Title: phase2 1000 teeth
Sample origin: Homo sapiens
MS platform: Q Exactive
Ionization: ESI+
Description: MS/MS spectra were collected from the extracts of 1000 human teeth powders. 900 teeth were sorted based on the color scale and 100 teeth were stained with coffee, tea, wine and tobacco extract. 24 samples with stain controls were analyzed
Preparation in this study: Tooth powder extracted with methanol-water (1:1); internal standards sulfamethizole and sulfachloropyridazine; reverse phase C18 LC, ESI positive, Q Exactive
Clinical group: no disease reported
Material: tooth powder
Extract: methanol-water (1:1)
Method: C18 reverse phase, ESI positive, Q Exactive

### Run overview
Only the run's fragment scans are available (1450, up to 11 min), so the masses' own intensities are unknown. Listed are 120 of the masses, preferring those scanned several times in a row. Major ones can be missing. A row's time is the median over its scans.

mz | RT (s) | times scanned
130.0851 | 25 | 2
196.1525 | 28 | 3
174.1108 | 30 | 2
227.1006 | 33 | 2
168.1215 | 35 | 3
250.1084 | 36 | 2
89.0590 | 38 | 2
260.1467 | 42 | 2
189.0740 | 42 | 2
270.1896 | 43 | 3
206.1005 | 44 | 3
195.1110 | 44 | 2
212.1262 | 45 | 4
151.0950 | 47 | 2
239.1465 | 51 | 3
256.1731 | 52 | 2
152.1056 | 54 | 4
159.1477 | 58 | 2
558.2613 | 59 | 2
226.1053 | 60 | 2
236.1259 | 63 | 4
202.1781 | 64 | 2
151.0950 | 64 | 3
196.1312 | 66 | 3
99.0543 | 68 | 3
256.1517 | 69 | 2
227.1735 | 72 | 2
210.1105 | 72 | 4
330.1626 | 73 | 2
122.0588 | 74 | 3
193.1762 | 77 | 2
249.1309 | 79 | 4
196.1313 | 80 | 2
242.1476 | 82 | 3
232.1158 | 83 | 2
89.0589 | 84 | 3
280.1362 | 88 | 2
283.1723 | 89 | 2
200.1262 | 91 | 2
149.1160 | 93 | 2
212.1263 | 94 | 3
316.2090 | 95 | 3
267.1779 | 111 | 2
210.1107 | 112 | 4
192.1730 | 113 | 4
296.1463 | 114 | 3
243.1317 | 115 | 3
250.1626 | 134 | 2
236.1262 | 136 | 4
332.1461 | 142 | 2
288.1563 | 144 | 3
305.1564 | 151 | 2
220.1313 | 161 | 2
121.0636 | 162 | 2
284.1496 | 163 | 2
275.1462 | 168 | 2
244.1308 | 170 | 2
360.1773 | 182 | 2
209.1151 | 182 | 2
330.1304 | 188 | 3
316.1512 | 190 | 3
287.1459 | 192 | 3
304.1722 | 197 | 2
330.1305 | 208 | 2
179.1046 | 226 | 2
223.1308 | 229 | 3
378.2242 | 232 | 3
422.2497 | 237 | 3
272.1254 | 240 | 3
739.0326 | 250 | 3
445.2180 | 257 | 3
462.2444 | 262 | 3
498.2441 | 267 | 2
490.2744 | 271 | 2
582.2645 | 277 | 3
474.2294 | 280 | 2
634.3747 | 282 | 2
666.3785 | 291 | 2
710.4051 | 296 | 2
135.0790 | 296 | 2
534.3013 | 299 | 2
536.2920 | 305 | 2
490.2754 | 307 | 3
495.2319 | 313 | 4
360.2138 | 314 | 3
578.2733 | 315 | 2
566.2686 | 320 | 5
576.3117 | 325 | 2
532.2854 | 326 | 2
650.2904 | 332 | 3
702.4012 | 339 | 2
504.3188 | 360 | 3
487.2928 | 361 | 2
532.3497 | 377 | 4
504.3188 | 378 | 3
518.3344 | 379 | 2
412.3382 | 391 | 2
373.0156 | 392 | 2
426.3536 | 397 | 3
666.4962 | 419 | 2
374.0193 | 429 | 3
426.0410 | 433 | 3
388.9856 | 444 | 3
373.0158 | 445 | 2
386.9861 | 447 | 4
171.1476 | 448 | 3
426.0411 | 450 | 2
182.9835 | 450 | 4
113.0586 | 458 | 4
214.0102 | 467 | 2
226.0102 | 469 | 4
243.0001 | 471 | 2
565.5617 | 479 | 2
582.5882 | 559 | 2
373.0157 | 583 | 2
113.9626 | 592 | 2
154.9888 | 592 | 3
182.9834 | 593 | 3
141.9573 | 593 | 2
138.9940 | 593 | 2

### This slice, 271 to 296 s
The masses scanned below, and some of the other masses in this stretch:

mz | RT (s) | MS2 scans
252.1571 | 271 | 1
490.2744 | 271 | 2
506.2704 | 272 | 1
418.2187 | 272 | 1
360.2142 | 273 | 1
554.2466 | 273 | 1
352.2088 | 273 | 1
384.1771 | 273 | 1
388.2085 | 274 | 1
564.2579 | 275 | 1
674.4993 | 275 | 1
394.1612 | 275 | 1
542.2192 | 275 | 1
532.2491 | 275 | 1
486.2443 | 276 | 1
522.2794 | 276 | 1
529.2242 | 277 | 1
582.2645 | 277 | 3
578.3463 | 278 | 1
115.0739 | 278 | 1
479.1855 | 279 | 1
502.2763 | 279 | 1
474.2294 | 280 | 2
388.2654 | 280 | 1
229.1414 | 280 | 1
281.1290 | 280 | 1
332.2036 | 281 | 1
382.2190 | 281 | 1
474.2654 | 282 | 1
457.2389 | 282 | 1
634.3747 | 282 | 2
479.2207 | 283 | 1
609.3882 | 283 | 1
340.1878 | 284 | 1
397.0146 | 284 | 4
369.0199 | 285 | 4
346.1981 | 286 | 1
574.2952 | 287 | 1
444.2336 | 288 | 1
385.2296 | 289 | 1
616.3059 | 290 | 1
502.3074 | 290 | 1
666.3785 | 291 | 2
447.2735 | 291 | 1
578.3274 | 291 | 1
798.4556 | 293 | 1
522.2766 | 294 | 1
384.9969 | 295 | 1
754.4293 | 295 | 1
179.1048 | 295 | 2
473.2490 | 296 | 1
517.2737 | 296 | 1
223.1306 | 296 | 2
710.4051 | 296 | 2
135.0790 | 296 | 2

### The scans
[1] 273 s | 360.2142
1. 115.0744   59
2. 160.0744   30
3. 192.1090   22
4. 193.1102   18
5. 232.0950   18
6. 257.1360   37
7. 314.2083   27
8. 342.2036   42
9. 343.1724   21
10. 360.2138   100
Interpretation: Ion formula probably C21H30NO4+.
Peaks: m/z 115.0744 C6H11O2+; m/z 160.0744 C10H10NO+; m/z 232.0950 C13H14NO3+; m/z 314.2083 C20H28NO2+ loss of CH2O2; m/z 342.2036 C21H28NO3+ loss of H2O; m/z 360.2138 C21H30NO4+ precursor

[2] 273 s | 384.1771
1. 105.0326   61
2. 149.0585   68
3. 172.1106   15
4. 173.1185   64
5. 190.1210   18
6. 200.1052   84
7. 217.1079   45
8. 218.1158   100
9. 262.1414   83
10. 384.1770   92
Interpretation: Composition C22H26NO5+; not identified further.
Peaks: m/z 105.0326 C7H5O+; m/z 149.0585 C9H9O2+; m/z 172.1106 C12H14N+; m/z 173.1185 C12H15N+•; m/z 190.1210 C12H16NO+; m/z 200.1052 C13H14NO+; m/z 217.1079 C13H15NO2+•; m/z 218.1158 C13H16NO2+; m/z 262.1414 C15H20NO3+; m/z 384.1770 C22H26NO5+ precursor

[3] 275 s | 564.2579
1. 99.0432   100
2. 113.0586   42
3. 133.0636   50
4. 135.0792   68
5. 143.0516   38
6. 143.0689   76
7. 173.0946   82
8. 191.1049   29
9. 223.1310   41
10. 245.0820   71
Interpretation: Tentative formulas, best first: C29H42NO8S+ 0.64. If C29H42NO8S+: assigned ions: 245.0820 C11H17O4S+, 223.1310 C13H19O3+, 191.1049 C12H15O2+, 173.0946 C12H13O+, 143.0689 C7H11O3+, 143.0516 C7H11OS+, 135.0792 C9H11O+, 133.0636 C9H9O+, 113.0586 C6H9O2+, 99.0432 C5H7O2+. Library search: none.

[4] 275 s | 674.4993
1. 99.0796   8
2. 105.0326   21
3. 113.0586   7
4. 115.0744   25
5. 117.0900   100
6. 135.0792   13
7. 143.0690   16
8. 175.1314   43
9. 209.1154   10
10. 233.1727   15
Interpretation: [M+NH4]+ of C33H68O12; best candidate, uncertain: PPG (11), CC(O)COC(C)COC(C)COC(C)COC(C)COC(C)COC(C)COC(C)COC(C)COC(C)COC(C)CO. Likely class: Organooxygen compounds.
Peaks: m/z 99.0796 C6H11O+; m/z 105.0326 C7H5O+; m/z 113.0586 C6H9O2+; m/z 115.0744 C6H11O2+; m/z 117.0900 C6H13O2+; m/z 135.0792 C9H11O+; m/z 143.0690 C7H11O3+; m/z 175.1314 C9H19O3+; m/z 209.1154 C12H17O3+; m/z 233.1727 C12H25O4+
Chance of each structure for C33H68O12 [M+NH4]+: PPG (11), CC(O)COC(C)COC(C)COC(C)COC(C)COC(C)COC(C)COC(C)COC(C)COC(C)COC(C)CO 0.68; other 0.32

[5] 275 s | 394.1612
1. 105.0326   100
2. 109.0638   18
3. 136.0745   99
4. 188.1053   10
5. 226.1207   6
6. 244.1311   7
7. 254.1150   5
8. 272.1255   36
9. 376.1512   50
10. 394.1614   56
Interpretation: Composition C23H24NO5+; not identified further. Likely class: Benzene and substituted derivatives.
Peaks: m/z 105.0326 C7H5O+; m/z 109.0638 C7H9O+; m/z 136.0745 C8H10NO+; m/z 188.1053 C12H14NO+; m/z 226.1207 C15H16NO+; m/z 244.1311 C15H18NO2+; m/z 254.1150 C16H16NO2+; m/z 272.1255 C16H18NO3+; m/z 376.1512 C23H22NO4+ loss of H2O; m/z 394.1614 C23H24NO5+ precursor

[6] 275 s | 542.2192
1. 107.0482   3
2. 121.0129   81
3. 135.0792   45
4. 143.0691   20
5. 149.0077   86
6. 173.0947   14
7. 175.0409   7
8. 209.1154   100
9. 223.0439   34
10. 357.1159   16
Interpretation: Low-mass fragments fit 143.0691 C7H11O3+, 135.0792 C9H11O+. Tentative formulas, best first: C26H40NO7S2+ 0.18. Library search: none.

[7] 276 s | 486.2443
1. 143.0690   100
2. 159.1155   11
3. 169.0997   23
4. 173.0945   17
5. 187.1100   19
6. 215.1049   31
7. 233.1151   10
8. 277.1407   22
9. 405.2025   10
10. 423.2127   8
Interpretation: C27H36NO7+; most likely C27H32O7 as [M+NH4]+. No structure assigned.
Peaks: m/z 143.0690 C7H11O3+; m/z 159.1155 C12H15+; m/z 169.0997 C13H13+; m/z 173.0945 C12H13O+; m/z 187.1100 C13H15O+; m/z 215.1049 C14H15O2+; m/z 233.1151 C14H17O3+; m/z 277.1407 C16H21O4+; m/z 405.2025 C26H29O4+; m/z 423.2127 C26H31O5+ loss of CH5NO2

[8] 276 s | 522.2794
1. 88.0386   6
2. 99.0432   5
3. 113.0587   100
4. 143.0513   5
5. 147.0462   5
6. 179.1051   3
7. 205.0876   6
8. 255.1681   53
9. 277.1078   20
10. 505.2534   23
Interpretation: Neutral losses: NH3 to 505.2534. Tentative formulas, best first: C23H44N3O8S+ 0.53. If C23H44N3O8S+: fragments: 505.2534 C23H41N2O8S+, 277.1078 C12H21O5S+, 255.1681 C13H23N2O3+, 205.0876 C9H17O3S+, 147.0462 C6H11O2S+, 143.0513 C7H11OS+, 113.0587 C6H9O2+, 99.0432 C5H7O2+, 88.0386 C3H6NO2+. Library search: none.

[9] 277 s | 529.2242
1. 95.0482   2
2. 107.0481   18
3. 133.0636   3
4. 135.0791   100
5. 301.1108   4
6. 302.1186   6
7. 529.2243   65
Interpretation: Tentative formulas, best first: C25H37O12+ 0.65. Top candidate: [M+H]+ of C25H36O12. If C25H37O12+: peaks explained: 135.0791 C9H11O+, 107.0481 C7H7O+. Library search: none.

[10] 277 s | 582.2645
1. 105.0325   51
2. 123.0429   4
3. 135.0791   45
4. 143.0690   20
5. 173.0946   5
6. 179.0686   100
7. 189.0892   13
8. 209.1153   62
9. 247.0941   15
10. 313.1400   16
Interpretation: Tentative formulas, best first: C32H40NO9+ 0.59. If C32H40NO9+: peaks explained: 313.1400 C19H21O4+, 247.0941 C14H15O4+, 209.1153 C12H17O3+, 189.0892 C12H13O2+, 179.0686 C10H11O3+, 173.0946 C12H13O+, 143.0690 C7H11O3+, 135.0791 C9H11O+, 123.0429 C7H7O2+, 105.0325 C7H5O+. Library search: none.

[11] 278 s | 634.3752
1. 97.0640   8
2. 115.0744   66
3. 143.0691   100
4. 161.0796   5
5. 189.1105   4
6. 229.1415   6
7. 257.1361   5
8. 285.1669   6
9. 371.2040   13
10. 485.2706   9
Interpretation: C31H56NO12+; most likely C31H52O12 as [M+NH4]+. No structure assigned.
Peaks: m/z 97.0640 C6H9O+; m/z 115.0744 C6H11O2+; m/z 143.0691 C7H11O3+; m/z 161.0796 C7H13O4+; m/z 189.1105 C9H17O4+; m/z 229.1415 C12H21O4+; m/z 257.1361 C13H21O5+; m/z 285.1669 C15H25O5+; m/z 371.2040 C19H31O7+; m/z 485.2706 C25H41O9+

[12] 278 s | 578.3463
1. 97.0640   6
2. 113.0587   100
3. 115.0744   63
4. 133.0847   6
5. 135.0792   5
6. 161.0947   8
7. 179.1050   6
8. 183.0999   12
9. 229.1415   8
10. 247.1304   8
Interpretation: Low-mass fragments fit 133.0847 C6H13O3+, 115.0744 C6H11O2+, 113.0587 C6H9O2+, 97.0640 C6H9O+. Tentative formulas, best first: C28H52NO11+ 0.11. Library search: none.

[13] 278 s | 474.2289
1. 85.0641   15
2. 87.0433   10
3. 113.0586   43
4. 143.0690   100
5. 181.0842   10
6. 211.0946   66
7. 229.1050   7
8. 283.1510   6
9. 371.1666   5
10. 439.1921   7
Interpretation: C22H36NO10+; most likely C22H32O10 as [M+NH4]+. No structure assigned. Likely class: Carboxylic acids and derivatives.
Peaks: m/z 85.0641 C5H9O+; m/z 87.0433 C4H7O2+; m/z 113.0586 C6H9O2+; m/z 143.0690 C7H11O3+; m/z 181.0842 C10H13O3+; m/z 211.0946 C11H15O4+; m/z 229.1050 C11H17O5+; m/z 283.1510 C15H23O5+; m/z 371.1666 C18H27O8+; m/z 439.1921 C22H31O9+ loss of H2O + NH3
Chance of each structure for C22H32O10 [M+NH4]+: C=C(C)C(=O)OCC(O)COC(=O)C1CCCCC1C(=O)OCC(O)COC(=O)C(=C)C 0.16; C=C(C)C(=O)OCC(O)COC(=O)C1CCC(C(=O)OCC(O)COC(=O)C(=C)C)CC1 0.12; C=C(C)C(=O)OCC(O)COC(=O)C(=C)CC(C)(C)C(=O)OCC(O)COC(=O)C(=C)C 0.09; other 0.63

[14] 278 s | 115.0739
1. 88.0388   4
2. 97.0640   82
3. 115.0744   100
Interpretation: C6H11O2+; most likely C6H10O2 as [M+H]+. No structure assigned.
Peaks: m/z 97.0640 C6H9O+ loss of H2O; m/z 115.0744 C6H11O2+ precursor
Chance of each structure for C6H10O2 [M+H]+: 3-hexenoic acid, CCC=CCC(=O)O 0.19; 5-Hexanolide, CC1CCCC(=O)O1 0.06; Hexane-2,5-dione, CC(=O)CCC(C)=O 0.06; 4-Methyl-2-pentenoic acid, CC(C)C=CC(=O)O 0.05; Cyclopentanecarboxylic acid, O=C(O)C1CCCC1 0.04; other 0.60

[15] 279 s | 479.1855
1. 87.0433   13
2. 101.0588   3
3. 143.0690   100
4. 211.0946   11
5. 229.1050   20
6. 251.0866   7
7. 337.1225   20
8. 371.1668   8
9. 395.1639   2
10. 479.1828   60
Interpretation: Elutes with scan 13, and together they fit one molecule, C22H32O10, as [M+NH4]+ there and [M+Na]+ here. The ion is then C22H32NaO10+.
Peaks: m/z 87.0433 C4H7O2+; m/z 143.0690 C7H11O3+; m/z 211.0946 C11H15O4+; m/z 229.1050 C11H17O5+; m/z 251.0866 C11H16NaO5+; m/z 337.1225 C15H22NaO7+; m/z 371.1668 C18H27O8+; m/z 479.1828 C22H32NaO10+ precursor
Chance of each structure for C22H32O10 [M+Na]+: C=C(C)C(=O)OCC(O)COC(=O)C1CCCCC1C(=O)OCC(O)COC(=O)C(=C)C 0.08; C=C(C)C(=O)OCC(O)COC(=O)C1CCC(C(=O)OCC(O)COC(=O)C(=C)C)CC1 0.04; C=C(C)C(=O)OCC(O)COC(=O)C(=C)CC(C)(C)C(=O)OCC(O)COC(=O)C(=C)C 0.03; other 0.85

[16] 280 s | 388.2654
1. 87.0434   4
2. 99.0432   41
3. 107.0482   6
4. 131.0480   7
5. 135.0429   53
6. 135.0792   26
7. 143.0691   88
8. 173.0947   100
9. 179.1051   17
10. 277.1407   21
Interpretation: Low-mass fragments fit 143.0691 C7H11O3+, 135.0792 C9H11O+, 107.0482 C7H7O+, 99.0432 C5H7O2+. No confident formula. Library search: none.

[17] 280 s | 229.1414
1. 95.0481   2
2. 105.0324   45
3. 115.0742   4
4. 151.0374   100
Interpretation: Ion formula probably C12H21O4+. Another ion of the same compound would help confirm this.

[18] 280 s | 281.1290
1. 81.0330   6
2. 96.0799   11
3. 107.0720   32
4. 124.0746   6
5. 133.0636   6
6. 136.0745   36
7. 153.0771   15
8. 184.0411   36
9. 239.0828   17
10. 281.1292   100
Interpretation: C14H21N2O2S+; most likely C14H20N2O2S as [M+H]+. No structure assigned. Likely class: Benzene and substituted derivatives.
Peaks: m/z 81.0330 C5H5O+; m/z 96.0799 C6H10N+; m/z 107.0720 C7H9N+•; m/z 124.0746 C7H10NO+; m/z 133.0636 C9H9O+; m/z 136.0745 C8H10NO+; m/z 153.0771 C8H11NO2+•; m/z 184.0411 C8H10NO2S+ loss of C6H11N; m/z 239.0828 C11H15N2O2S+ loss of C3H6; m/z 281.1292 C14H21N2O2S+ precursor

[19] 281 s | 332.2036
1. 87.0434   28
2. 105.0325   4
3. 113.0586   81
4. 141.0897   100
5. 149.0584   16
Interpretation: Ion formula probably C16H30NO6+.
Peaks: m/z 87.0434 C4H7O2+; m/z 113.0586 C6H9O2+; m/z 141.0897 C8H13O2+; m/z 149.0584 C9H9O2+

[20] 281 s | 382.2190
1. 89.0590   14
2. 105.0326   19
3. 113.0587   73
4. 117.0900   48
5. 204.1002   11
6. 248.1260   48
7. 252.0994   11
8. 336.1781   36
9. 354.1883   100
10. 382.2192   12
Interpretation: Ion formula probably C20H32NO6+.
Peaks: m/z 89.0590 C4H9O2+; m/z 105.0326 C7H5O+; m/z 113.0587 C6H9O2+; m/z 117.0900 C6H13O2+; m/z 204.1002 C12H14NO2+; m/z 248.1260 C14H18NO3+; m/z 336.1781 C18H26NO5+ loss of C2H6O; m/z 354.1883 C18H28NO6+ loss of C2H4; m/z 382.2192 C20H32NO6+ precursor

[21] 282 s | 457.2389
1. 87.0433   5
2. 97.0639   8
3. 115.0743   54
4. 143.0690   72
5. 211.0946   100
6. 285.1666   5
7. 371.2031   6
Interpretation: Composition C23H37O9+; not identified further. Another ion of the same compound would help confirm this.
Peaks: m/z 87.0433 C4H7O2+; m/z 97.0639 C6H9O+; m/z 115.0743 C6H11O2+; m/z 143.0690 C7H11O3+; m/z 211.0946 C11H15O4+; m/z 285.1666 C15H25O5+; m/z 371.2031 C19H31O7+ loss of C4H6O2

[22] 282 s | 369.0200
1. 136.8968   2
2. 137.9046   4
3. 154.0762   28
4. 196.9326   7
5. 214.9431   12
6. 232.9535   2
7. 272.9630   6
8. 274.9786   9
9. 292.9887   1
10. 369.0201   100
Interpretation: Likely inorganic or metal-containing ion.

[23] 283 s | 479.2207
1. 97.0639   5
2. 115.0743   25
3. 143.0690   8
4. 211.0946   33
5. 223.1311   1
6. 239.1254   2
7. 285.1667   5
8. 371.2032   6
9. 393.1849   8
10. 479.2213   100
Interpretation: C23H36NaO9+; most likely C23H36O9 as [M+Na]+. No structure assigned. Another ion of the same compound would help confirm this.
Peaks: m/z 97.0639 C6H9O+; m/z 115.0743 C6H11O2+; m/z 143.0690 C7H11O3+; m/z 211.0946 C11H15O4+; m/z 223.1311 C13H19O3+; m/z 239.1254 C13H19O4+; m/z 285.1667 C15H25O5+; m/z 371.2032 C19H31O7+; m/z 393.1849 C19H30NaO7+ loss of C4H6O2; m/z 479.2213 C23H36NaO9+ precursor

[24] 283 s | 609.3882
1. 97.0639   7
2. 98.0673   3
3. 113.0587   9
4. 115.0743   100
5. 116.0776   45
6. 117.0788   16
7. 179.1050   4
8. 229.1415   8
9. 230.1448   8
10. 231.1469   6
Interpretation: Low-mass fragments fit 115.0743 C6H11O2+, 113.0587 C6H9O2+, 97.0639 C6H9O+. No confident formula. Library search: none.

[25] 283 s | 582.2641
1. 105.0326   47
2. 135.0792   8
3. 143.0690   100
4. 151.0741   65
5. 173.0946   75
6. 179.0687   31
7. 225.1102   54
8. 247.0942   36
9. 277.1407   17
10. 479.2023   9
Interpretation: Tentative formulas, best first: C32H40NO9+ 0.59. If C32H40NO9+: assigned ions: 479.2023 C28H31O7+, 277.1407 C16H21O4+, 247.0942 C14H15O4+, 225.1102 C12H17O4+, 179.0687 C10H11O3+, 173.0946 C12H13O+, 151.0741 C9H11O2+, 143.0690 C7H11O3+, 135.0792 C9H11O+, 105.0326 C7H5O+. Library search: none.

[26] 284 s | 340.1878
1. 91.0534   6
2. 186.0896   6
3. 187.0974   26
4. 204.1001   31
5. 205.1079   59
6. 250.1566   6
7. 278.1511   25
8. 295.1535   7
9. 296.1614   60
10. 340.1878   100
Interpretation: Composition C21H26NO3+; not identified further.
Peaks: m/z 91.0534 C7H7+; m/z 186.0896 C12H12NO+; m/z 187.0974 C12H13NO+•; m/z 204.1001 C12H14NO2+; m/z 205.1079 C12H15NO2+•; m/z 250.1566 C18H20N+ loss of C3H6O3; m/z 278.1511 C19H20NO+ loss of C2H6O2; m/z 295.1535 C19H21NO2+•; m/z 296.1614 C19H22NO2+ loss of C2H4O; m/z 340.1878 C21H26NO3+ precursor

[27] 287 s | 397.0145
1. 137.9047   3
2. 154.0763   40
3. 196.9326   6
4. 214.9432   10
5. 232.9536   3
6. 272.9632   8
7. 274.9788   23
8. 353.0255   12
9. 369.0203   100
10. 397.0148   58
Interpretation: Neutral losses: CO to 369.0203, CO2 to 353.0255. Tentative formulas, best first: C19H14BrN2O3+ 0.32. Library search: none.

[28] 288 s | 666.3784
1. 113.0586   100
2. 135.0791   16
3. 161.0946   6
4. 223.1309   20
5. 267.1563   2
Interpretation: C35H56NO11+; most likely C35H52O11 as [M+NH4]+. No structure assigned.
Peaks: m/z 113.0586 C6H9O2+; m/z 135.0791 C9H11O+; m/z 161.0946 C11H13O+; m/z 223.1309 C13H19O3+
Chance of each structure for C35H52O11 [M+NH4]+: C=C(C)C(=O)OCCOCCOCCOc1ccc(C(C)(C)c2ccc(OCCOCCOCCOCCOCCO)cc2)cc1 (in silico) 0.08; C=C(C)C(=O)OCCOCCOCCOCCOCCOCCOc1ccc(C(C)(C)c2ccc(OCCOCCO)cc2)cc1 (in silico) 0.05; other 0.87

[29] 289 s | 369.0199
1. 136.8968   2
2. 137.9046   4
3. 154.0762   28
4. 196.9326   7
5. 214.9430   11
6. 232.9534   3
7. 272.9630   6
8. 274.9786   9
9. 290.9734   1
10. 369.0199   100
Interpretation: Likely inorganic or metal-containing ion.

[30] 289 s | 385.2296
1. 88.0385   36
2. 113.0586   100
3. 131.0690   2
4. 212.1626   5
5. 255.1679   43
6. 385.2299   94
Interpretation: Tentatively C=C(C)C(=O)OCCOC(=O)NC1CC(C)(C)CC(C)(CNC(=O)OC)C1 or a related isomer (C19H32N2O6, [M+H]+).
Peaks: m/z 88.0385 C3H6NO2+; m/z 113.0586 C6H9O2+; m/z 212.1626 C12H22NO2+; m/z 255.1679 C13H23N2O3+; m/z 385.2299 C19H33N2O6+ precursor
Chance of each structure for C19H32N2O6 [M+H]+: C=C(C)C(=O)OCCOC(=O)NC1CC(C)(C)CC(C)(CNC(=O)OC)C1 0.41; C=C(C)C(=O)OCCOC(=O)NCC1(C)CC(NC(=O)OC)CC(C)(C)C1 (in silico) 0.08; other 0.51

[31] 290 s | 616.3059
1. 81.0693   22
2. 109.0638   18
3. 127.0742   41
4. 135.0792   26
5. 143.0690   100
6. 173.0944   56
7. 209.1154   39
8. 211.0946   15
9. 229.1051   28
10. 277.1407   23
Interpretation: C33H46NO10+; most likely C33H42O10 as [M+NH4]+. No structure assigned. Likely class: Benzene and substituted derivatives. This scan alone may not settle the call.
Peaks: m/z 81.0693 C6H9+; m/z 109.0638 C7H9O+; m/z 127.0742 C7H11O2+; m/z 135.0792 C9H11O+; m/z 143.0690 C7H11O3+; m/z 173.0944 C12H13O+; m/z 209.1154 C12H17O3+; m/z 211.0946 C11H15O4+; m/z 229.1051 C11H17O5+; m/z 277.1407 C16H21O4+

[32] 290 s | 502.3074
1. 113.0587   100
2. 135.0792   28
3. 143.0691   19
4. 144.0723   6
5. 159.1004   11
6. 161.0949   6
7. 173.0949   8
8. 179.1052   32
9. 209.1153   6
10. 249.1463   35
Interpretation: Ion formula probably C24H44N3O8+. This scan alone may not settle the call.
Peaks: m/z 113.0587 C6H9O2+; m/z 135.0792 C9H11O+; m/z 143.0691 C7H11O3+; m/z 159.1004 C8H15O3+; m/z 161.0949 C11H13O+; m/z 173.0949 C12H13O+; m/z 179.1052 C11H15O2+; m/z 209.1153 C12H17O3+; m/z 249.1463 C15H21O3+

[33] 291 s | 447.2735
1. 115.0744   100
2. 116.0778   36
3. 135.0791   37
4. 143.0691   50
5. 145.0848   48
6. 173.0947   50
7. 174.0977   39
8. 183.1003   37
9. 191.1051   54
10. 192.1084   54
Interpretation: Low-mass fragments fit 145.0848 C7H13O3+, 143.0691 C7H11O3+, 135.0791 C9H11O+, 115.0744 C6H11O2+. No confident formula. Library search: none.

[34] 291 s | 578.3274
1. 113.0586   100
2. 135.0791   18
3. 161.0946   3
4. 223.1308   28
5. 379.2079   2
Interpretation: C31H48NO9+; most likely C31H44O9 as [M+NH4]+. No structure assigned.
Peaks: m/z 113.0586 C6H9O2+; m/z 135.0791 C9H11O+; m/z 223.1308 C13H19O3+
Chance of each structure for C31H44O9 [M+NH4]+: C=C(C)C(=O)OCCOCCOCCOCCOc1ccc(C(C)(C)c2ccc(OCCOCCO)cc2)cc1 (in silico) 0.18; other 0.82

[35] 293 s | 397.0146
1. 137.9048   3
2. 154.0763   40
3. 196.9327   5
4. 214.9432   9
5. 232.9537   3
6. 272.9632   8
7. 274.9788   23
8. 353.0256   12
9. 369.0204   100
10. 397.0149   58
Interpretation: Neutral losses: CO to 369.0204, CO2 to 353.0256. Tentative formulas, best first: C19H14BrN2O3+ 0.32. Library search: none.

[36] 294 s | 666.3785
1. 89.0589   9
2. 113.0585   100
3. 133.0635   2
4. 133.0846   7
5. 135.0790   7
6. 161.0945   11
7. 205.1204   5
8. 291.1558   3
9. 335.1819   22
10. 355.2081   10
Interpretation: C35H56NO11+; most likely C35H52O11 as [M+NH4]+. No structure assigned. Likely class: Benzene and substituted derivatives.
Peaks: m/z 89.0589 C4H9O2+; m/z 113.0585 C6H9O2+; m/z 133.0846 C6H13O3+; m/z 135.0790 C9H11O+; m/z 161.0945 C11H13O+; m/z 205.1204 C13H17O2+; m/z 335.1819 C19H27O5+; m/z 355.2081 C19H31O6+
Chance of each structure for C35H52O11 [M+NH4]+: C=C(C)C(=O)OCCOCCOCCOc1ccc(C(C)(C)c2ccc(OCCOCCOCCOCCOCCO)cc2)cc1 (in silico) 0.08; C=C(C)C(=O)OCCOCCOCCOCCOCCOCCOc1ccc(C(C)(C)c2ccc(OCCOCCO)cc2)cc1 (in silico) 0.05; other 0.87

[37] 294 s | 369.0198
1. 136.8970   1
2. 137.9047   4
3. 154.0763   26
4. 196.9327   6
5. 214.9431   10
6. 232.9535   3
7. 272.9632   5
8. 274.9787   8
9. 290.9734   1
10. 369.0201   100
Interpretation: Likely inorganic or metal-containing ion.

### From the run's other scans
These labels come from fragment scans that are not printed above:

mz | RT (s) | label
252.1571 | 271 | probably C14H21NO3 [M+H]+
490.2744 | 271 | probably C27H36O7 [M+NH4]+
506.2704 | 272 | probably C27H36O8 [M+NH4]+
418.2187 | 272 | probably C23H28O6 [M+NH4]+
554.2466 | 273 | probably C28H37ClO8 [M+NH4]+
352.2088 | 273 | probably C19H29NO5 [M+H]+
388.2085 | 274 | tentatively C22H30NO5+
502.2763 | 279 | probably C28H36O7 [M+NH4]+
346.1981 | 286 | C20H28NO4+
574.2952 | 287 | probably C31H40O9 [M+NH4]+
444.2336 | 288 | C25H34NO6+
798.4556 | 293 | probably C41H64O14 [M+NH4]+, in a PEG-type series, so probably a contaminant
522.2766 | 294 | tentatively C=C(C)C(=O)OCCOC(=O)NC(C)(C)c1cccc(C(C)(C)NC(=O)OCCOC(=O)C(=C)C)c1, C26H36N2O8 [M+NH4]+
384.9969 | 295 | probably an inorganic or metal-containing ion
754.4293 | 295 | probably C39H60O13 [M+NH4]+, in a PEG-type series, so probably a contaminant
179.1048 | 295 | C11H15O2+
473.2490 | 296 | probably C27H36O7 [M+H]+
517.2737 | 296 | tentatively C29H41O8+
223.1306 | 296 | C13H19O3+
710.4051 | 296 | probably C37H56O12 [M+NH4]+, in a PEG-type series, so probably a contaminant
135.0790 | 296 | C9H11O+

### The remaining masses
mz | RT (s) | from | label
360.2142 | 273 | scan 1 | tentatively C21H30NO4+
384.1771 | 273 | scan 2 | C22H26NO5+
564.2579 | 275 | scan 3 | unknown
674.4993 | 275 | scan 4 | tentatively PPG (11), C33H68O12 [M+NH4]+, usually a lab contaminant
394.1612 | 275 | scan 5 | C23H24NO5+
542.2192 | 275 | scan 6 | unknown
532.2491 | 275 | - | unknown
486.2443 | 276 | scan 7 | probably C27H32O7 [M+NH4]+
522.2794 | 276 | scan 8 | unknown
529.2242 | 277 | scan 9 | unknown
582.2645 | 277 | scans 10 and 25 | unknown
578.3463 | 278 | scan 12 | unknown
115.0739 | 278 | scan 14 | probably C6H10O2 [M+H]+
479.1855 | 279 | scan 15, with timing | probably [M+Na]+ of the molecule that gives 474.2294 (C22H32O10)
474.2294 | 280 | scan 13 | probably C22H32O10 [M+NH4]+
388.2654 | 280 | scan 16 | unknown
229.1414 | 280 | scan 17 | tentatively C12H21O4+
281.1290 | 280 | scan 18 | probably C14H20N2O2S [M+H]+
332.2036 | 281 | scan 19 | tentatively C16H30NO6+
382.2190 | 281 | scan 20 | tentatively C20H32NO6+
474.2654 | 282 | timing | probably [M+NH4]+ of the molecule that gives 479.2207 (C23H36O9)
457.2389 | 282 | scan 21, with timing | probably [M+H]+ of the molecule that gives 479.2207 (C23H36O9)
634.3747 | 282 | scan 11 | probably C31H52O12 [M+NH4]+
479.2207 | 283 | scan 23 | probably C23H36O9 [M+Na]+
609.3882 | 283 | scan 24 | unknown
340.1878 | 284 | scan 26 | C21H26NO3+
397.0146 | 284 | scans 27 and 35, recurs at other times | unknown (perhaps background, or a peak's tail)
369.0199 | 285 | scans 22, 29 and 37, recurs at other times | probably an inorganic or metal-containing ion (perhaps background, or a peak's tail)
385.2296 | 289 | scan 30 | tentatively C=C(C)C(=O)OCCOC(=O)NC1CC(C)(C)CC(C)(CNC(=O)OC)C1 or an isomer, C19H32N2O6 [M+H]+, usually a lab contaminant
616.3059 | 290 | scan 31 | probably C33H42O10 [M+NH4]+
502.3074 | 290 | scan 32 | tentatively C24H44N3O8+
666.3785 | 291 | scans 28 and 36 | probably C35H52O11 [M+NH4]+, in a PEG-type series, so probably a contaminant
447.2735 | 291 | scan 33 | unknown
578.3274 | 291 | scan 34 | probably C31H44O9 [M+NH4]+, in a PEG-type series, so probably a contaminant

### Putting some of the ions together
- At 280 s, 2 masses probably come from one molecule, C22H32O10: 474.2294 [M+NH4]+ and 479.1855 [M+Na]+.
- At 283 s, 3 masses probably come from one molecule, C23H36O9: 479.2207 [M+Na]+, 457.2389 [M+H]+ and 474.2654 [M+NH4]+.